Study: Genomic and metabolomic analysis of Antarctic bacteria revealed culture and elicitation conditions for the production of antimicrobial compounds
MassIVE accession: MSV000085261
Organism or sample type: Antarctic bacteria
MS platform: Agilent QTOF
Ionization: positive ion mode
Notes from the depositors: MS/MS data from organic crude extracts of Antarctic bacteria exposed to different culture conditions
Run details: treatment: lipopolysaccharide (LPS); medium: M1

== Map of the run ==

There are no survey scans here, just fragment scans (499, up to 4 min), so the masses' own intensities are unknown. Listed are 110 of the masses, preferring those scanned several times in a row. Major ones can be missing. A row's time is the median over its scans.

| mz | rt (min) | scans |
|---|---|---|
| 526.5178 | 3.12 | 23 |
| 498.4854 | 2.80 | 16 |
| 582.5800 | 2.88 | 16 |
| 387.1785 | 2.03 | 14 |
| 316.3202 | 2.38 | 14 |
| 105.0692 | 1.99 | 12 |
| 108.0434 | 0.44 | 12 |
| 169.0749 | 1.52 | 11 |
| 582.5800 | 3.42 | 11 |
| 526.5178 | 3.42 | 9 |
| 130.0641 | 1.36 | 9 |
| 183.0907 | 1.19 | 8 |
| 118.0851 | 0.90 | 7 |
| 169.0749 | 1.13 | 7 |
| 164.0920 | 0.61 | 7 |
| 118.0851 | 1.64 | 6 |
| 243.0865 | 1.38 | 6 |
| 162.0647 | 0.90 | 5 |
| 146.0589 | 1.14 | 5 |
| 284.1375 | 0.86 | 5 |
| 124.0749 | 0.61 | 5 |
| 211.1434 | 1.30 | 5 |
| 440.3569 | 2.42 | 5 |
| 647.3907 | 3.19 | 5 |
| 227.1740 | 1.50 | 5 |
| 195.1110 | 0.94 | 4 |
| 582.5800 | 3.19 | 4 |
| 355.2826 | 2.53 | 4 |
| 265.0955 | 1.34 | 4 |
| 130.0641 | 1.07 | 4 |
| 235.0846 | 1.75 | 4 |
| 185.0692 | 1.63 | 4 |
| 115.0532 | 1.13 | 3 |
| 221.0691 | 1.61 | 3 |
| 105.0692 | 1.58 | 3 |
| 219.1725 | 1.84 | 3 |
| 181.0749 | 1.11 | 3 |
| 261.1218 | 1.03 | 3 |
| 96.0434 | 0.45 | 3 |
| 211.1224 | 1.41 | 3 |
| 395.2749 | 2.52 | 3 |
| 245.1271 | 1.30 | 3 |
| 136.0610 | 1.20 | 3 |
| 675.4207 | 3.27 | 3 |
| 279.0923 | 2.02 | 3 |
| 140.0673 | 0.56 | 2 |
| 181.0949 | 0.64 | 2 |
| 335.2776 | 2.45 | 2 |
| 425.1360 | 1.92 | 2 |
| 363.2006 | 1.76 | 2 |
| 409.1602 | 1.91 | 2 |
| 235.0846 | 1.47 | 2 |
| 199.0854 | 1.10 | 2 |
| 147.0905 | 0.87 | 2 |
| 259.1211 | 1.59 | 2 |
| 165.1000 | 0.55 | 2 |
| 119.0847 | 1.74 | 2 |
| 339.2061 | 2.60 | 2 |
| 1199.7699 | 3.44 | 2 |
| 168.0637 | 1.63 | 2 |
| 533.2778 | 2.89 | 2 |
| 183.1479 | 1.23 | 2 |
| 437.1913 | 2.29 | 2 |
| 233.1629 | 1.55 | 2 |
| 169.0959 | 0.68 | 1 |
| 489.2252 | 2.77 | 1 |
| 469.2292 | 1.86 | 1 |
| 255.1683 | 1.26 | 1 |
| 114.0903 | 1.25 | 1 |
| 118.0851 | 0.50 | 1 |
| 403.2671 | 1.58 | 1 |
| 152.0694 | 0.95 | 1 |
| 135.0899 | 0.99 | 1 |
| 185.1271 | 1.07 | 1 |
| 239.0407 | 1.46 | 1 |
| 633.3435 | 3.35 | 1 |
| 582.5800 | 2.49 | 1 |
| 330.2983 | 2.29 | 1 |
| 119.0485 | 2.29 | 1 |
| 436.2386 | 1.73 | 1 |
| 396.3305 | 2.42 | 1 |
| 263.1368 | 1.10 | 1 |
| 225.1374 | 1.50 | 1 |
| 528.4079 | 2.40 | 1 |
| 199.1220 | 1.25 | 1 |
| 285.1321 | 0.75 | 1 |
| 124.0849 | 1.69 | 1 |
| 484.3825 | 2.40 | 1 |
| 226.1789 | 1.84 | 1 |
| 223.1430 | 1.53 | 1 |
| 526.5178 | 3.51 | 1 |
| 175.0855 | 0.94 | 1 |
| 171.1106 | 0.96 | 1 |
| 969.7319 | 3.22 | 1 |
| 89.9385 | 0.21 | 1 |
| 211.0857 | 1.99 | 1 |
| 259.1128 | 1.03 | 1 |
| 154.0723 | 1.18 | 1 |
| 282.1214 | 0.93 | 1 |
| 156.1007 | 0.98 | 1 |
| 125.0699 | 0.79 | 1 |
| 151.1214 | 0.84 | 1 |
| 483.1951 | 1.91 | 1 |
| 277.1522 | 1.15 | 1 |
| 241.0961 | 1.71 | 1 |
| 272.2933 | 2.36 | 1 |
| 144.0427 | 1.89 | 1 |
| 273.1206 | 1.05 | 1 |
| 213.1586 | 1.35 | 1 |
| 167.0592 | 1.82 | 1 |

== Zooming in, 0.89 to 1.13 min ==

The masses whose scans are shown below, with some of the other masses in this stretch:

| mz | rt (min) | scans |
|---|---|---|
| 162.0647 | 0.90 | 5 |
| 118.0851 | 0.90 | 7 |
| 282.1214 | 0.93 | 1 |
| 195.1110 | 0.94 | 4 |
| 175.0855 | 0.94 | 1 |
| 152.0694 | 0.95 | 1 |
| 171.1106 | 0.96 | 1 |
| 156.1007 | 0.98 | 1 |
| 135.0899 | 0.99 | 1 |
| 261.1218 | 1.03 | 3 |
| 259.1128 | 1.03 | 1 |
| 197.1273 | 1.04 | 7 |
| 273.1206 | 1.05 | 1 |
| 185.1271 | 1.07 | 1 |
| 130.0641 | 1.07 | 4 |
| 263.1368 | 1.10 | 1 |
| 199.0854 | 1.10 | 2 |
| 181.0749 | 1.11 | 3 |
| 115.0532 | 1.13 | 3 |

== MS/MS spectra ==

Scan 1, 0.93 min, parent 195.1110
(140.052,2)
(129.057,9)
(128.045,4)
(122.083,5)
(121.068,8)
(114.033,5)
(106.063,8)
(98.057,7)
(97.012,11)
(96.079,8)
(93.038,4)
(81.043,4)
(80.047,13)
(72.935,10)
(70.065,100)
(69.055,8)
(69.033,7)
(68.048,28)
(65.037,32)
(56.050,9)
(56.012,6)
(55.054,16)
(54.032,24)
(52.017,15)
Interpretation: Tentatively O=C1C2CCCN2C(=O)C2CCCN12 or a related isomer (C10H14N2O2, [M+H]+). This scan alone may not settle the call. Estimated probability 0.57.
Annotated peaks: 96.079 C6H10N+ (loss of C4H5NO2); 70.065 C4H8N+; 69.033 C4H5O+; 68.048 C4H6N+; 65.037 C5H5+; 56.050 C3H6N+; 56.012 C2H2NO+; 55.054 C4H7+; 52.017 C3H2N+

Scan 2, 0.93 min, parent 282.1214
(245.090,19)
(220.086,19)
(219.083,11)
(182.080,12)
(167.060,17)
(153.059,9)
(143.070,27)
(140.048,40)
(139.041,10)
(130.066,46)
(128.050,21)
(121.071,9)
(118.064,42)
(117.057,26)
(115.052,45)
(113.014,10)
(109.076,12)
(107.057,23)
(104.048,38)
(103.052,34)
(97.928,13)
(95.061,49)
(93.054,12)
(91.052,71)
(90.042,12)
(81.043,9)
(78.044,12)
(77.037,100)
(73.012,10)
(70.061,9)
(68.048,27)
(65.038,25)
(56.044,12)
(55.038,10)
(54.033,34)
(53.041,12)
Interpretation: C16H16N3O2+; most likely C16H15N3O2 as [M+H]+. No structure assigned. Estimated probability 0.81.
Annotated peaks: 220.086 C14H10N3+ (loss of C2H6O2); 167.060 C11H7N2+; 140.048 C10H6N+; 130.066 C9H8N+; 128.050 C9H6N+; 118.064 C8H8N+; 115.052 C9H7+; 109.076 C6H9N2+; 104.048 C7H6N+; 95.061 C5H7N2+; 77.037 C6H5+; 68.048 C4H6N+; 65.038 C5H5+; 54.033 C3H4N+

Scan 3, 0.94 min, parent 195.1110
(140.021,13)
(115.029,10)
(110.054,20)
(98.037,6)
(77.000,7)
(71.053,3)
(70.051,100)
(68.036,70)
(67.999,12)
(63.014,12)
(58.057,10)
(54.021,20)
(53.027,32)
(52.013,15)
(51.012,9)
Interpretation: Best ion formula, uncertain: C10H15N2O2+. Estimated probability 0.53.

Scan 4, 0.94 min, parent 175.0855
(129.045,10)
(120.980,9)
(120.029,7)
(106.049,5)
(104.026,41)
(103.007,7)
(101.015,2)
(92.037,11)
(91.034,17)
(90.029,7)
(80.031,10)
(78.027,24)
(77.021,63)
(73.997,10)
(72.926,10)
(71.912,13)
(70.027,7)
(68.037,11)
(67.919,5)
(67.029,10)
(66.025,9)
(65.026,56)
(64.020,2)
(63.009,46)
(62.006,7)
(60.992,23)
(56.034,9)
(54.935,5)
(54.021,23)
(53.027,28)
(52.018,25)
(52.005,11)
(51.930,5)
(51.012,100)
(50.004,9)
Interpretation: Best ion formula, uncertain: C10H11N2O+. This scan alone may not settle the call.

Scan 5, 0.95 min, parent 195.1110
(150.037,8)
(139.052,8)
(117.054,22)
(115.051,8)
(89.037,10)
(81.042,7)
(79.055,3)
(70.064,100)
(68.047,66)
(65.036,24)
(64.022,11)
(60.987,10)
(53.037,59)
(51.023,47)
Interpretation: Tentatively O=C1C2CCCN2C(=O)C2CCCN12 or a related isomer (C10H14N2O2, [M+H]+). Estimated probability 0.56.
Annotated peaks: 115.051 C4H7N2O2+ (loss of C6H8); 89.037 C7H5+; 70.064 C4H8N+; 53.037 C4H5+; 51.023 C4H3+

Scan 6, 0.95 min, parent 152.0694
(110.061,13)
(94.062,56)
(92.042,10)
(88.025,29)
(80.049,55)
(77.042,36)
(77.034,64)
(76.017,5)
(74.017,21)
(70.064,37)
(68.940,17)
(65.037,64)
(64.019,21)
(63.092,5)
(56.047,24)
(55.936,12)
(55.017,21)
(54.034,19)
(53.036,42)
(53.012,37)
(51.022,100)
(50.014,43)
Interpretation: C8H10NO2+; most likely C8H9NO2 as [M+H]+. No structure assigned. Much of the strong signal is not assigned to this ion.

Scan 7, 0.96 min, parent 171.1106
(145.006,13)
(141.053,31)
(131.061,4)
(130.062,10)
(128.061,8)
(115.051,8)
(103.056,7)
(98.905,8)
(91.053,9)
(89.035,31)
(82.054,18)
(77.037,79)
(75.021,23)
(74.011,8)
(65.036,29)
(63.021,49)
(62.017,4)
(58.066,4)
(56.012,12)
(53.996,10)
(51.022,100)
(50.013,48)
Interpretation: C8H15N2O2+; most likely C8H14N2O2 as [M+H]+. No structure assigned. This scan alone may not settle the call. Estimated probability 0.74.
Annotated peaks: 115.051 C4H7N2O2+ (loss of C4H8); 91.053 C7H7+; 89.035 C2H5N2O2+ (loss of C6H10); 77.037 C6H5+; 58.066 C3H8N+; 56.012 C2H2NO+; 53.996 C2NO+; 51.022 C4H3+

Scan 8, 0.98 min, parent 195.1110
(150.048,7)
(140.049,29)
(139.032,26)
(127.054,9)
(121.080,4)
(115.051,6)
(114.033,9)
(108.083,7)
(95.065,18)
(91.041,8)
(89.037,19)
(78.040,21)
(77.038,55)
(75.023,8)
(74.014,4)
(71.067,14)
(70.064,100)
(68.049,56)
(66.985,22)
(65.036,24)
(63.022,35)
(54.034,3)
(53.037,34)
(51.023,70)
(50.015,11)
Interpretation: Tentatively O=C1C2CCCN2C(=O)C2CCCN12 or a related isomer (C10H14N2O2, [M+H]+). This scan alone may not settle the call. Estimated probability 0.57.
Annotated peaks: 115.051 C4H7N2O2+ (loss of C6H8); 77.038 C6H5+; 70.064 C4H8N+; 68.049 C4H6N+; 63.022 C5H3+; 51.023 C4H3+

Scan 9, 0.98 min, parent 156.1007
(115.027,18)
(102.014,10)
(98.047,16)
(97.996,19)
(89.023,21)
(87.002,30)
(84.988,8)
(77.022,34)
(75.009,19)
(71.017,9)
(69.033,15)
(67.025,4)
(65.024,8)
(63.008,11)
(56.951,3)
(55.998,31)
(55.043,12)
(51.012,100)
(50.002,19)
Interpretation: Best ion formula, uncertain: C8H14NO2+. This scan alone may not settle the call. Much of the strong signal is not assigned to this ion.

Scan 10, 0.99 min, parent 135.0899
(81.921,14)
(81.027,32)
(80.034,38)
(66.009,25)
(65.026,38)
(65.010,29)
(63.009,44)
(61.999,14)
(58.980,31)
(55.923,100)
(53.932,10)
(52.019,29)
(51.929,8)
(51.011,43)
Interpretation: Best ion formula, uncertain: C8H11N2+. This scan alone may not settle the call. Much of the strong signal is not assigned to this ion.

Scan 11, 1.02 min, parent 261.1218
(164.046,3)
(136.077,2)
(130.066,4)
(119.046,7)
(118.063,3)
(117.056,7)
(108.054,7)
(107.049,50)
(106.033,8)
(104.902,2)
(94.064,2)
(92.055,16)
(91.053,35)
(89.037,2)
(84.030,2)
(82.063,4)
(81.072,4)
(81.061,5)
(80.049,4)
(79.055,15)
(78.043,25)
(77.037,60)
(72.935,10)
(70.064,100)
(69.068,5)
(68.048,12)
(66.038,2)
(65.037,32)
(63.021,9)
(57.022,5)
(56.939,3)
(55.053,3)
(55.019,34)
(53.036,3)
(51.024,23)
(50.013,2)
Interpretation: [M+H]+ of C14H16N2O3; probably cyclo(tyrosyl-prolyl), O=C1NC(Cc2ccc(O)cc2)C(=O)N2CCCC12 or a near isomer. Estimated probability 0.90. Likely class: Carboxylic acids and derivatives.
Annotated peaks: 130.066 C9H8N+; 107.049 C7H7O+; 91.053 C7H7+; 82.063 C5H8N+; 79.055 C6H7+; 77.037 C6H5+; 70.064 C4H8N+; 69.068 C5H9+; 68.048 C4H6N+; 65.037 C5H5+; 63.021 C5H3+; 55.019 C3H3O+; 51.024 C4H3+

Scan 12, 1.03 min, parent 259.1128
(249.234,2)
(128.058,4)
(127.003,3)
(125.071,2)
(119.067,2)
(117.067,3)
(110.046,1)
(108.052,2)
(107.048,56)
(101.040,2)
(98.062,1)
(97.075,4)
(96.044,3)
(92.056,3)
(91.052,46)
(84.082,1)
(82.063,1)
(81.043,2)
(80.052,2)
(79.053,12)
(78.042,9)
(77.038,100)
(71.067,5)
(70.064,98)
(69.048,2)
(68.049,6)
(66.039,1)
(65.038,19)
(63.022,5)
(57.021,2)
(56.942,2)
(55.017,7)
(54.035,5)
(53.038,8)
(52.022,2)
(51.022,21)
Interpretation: Candidate ion formulas, none certain: C7H19N2O8+ 0.27. By mass alone: 68.049 C4H6N+, 55.017 C3H3O+.

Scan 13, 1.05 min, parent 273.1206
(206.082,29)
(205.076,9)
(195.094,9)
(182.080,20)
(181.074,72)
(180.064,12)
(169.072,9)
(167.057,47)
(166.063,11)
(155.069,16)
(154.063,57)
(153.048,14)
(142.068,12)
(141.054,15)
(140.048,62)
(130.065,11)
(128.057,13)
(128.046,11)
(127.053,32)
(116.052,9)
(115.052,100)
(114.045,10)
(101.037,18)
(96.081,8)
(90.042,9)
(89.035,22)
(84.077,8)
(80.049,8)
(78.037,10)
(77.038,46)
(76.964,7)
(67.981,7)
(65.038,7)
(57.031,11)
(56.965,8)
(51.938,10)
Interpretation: C15H17N2O3+; most likely C15H16N2O3 as [M+H]+. No structure assigned. Estimated probability 0.95.
Candidates for C15H16N2O3 [M+H]+, with the chance of each: OCC(O)C(O)Cc1nccc2c1[nH]c1ccccc12 (in silico) 0.11; 4-(9H-Pyrido[3,4-b]indol-1-yl)-1,2,4-butanetriol, OCC(O)CC(O)c1nccc2c1[nH]c1ccccc12 0.07; not listed 0.82
Annotated peaks: 206.082 C11H12NO3+ (loss of C4H5N); 205.076 C14H9N2+; 181.074 C12H9N2+ (loss of C3H8O3); 180.064 C9H10NO3+ (loss of C6H7N); 140.048 C10H6N+; 130.065 C9H8N+; 127.053 C10H7+; 96.081 C6H10N+; 89.035 C2H5N2O2+; 80.049 C5H6N+; 77.038 C6H5+; 65.038 C5H5+

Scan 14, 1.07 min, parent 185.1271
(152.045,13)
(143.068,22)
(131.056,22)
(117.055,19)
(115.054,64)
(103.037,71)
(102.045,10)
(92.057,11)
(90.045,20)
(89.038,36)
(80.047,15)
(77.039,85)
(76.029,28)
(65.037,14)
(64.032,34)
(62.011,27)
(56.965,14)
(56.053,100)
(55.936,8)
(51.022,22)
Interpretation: Best ion formula, uncertain: C9H17N2O2+. This scan alone may not settle the call. Much of the strong signal is not assigned to this ion.

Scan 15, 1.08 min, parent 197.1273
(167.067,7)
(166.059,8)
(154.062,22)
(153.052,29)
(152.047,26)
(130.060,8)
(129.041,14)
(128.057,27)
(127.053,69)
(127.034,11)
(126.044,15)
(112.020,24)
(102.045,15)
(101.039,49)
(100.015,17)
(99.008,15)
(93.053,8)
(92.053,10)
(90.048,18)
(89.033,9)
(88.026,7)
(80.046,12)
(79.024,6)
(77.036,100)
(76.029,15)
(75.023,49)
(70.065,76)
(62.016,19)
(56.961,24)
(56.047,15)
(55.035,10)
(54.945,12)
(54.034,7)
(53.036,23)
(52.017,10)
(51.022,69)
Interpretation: Best ion formula, uncertain: C10H17N2O2+. This scan alone may not settle the call.

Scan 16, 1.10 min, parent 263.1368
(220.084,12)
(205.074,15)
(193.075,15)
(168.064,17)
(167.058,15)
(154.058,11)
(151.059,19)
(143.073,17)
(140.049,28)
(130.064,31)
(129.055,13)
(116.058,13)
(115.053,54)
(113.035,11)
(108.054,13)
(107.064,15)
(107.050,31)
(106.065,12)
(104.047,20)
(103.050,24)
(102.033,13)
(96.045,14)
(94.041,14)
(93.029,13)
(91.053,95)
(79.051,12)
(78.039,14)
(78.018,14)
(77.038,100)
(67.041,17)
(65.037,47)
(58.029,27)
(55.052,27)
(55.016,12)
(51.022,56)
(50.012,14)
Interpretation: C14H19N2O3+; most likely C14H18N2O3 as [M+H]+. No structure assigned. This scan alone may not settle the call. Estimated probability 0.86.
Candidates for C14H18N2O3 [M+H]+, with the chance of each: Cc1cc2ncn(C3CC(O)C(CO)O3)c2cc1C 0.42; Cc1cc2ncn(C3OC(CO)CC3O)c2cc1C 0.05; not listed 0.53
Annotated peaks: 193.075 C13H9N2+; 168.064 C8H10NO3+ (loss of C6H9N); 167.058 C11H7N2+; 140.049 C10H6N+; 130.064 C9H8N+; 129.055 C6H9O3+; 115.053 C9H7+; 113.035 C4H5N2O2+; 107.050 C7H7O+; 106.065 C7H8N+; 103.050 C3H7N2O2+; 102.033 C7H4N+; 96.045 C5H6NO+; 91.053 C7H7+; 78.018 CH4NO3+; 77.038 C6H5+; 65.037 C5H5+; 58.029 C2H4NO+; 55.016 C3H3O+; 51.022 C4H3+

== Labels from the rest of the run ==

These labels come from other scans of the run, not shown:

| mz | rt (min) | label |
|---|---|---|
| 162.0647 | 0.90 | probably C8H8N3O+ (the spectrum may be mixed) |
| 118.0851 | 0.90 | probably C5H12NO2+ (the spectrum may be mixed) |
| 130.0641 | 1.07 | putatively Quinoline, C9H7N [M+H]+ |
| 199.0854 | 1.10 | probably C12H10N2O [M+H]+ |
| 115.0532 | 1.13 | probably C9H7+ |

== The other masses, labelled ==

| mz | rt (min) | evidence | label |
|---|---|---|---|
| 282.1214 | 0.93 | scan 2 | probably C16H15N3O2 [M+H]+ |
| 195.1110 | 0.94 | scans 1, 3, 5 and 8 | tentatively O=C1C2CCCN2C(=O)C2CCCN12 or an isomer, C10H14N2O2 [M+H]+ |
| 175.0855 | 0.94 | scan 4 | tentatively C10H11N2O+ |
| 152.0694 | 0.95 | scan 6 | probably C8H9NO2 [M+H]+ (the spectrum may be mixed) |
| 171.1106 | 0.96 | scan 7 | probably C8H14N2O2 [M+H]+ |
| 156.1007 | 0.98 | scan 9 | tentatively C8H14NO2+ (the spectrum may be mixed) |
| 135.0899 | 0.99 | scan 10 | tentatively C8H11N2+ (the spectrum may be mixed) |
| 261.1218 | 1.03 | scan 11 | likely cyclo(tyrosyl-prolyl) or an isomer, C14H16N2O3 [M+H]+ |
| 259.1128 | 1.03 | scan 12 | not assigned |
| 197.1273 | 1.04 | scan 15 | tentatively C10H17N2O2+ |
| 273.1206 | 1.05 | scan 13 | probably C15H16N2O3 [M+H]+ |
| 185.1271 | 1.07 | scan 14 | tentatively C9H17N2O2+ (the spectrum may be mixed) |
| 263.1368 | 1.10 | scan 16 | probably C14H18N2O3 [M+H]+ |
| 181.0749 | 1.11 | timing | probably [M+H-H2O]+ of the molecule that gives 199.0854 (C12H10N2O) |

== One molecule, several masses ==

- At 1.10 min, 2 masses probably come from one molecule, C12H10N2O: 199.0854 [M+H]+ and 181.0749 [M+H-H2O]+.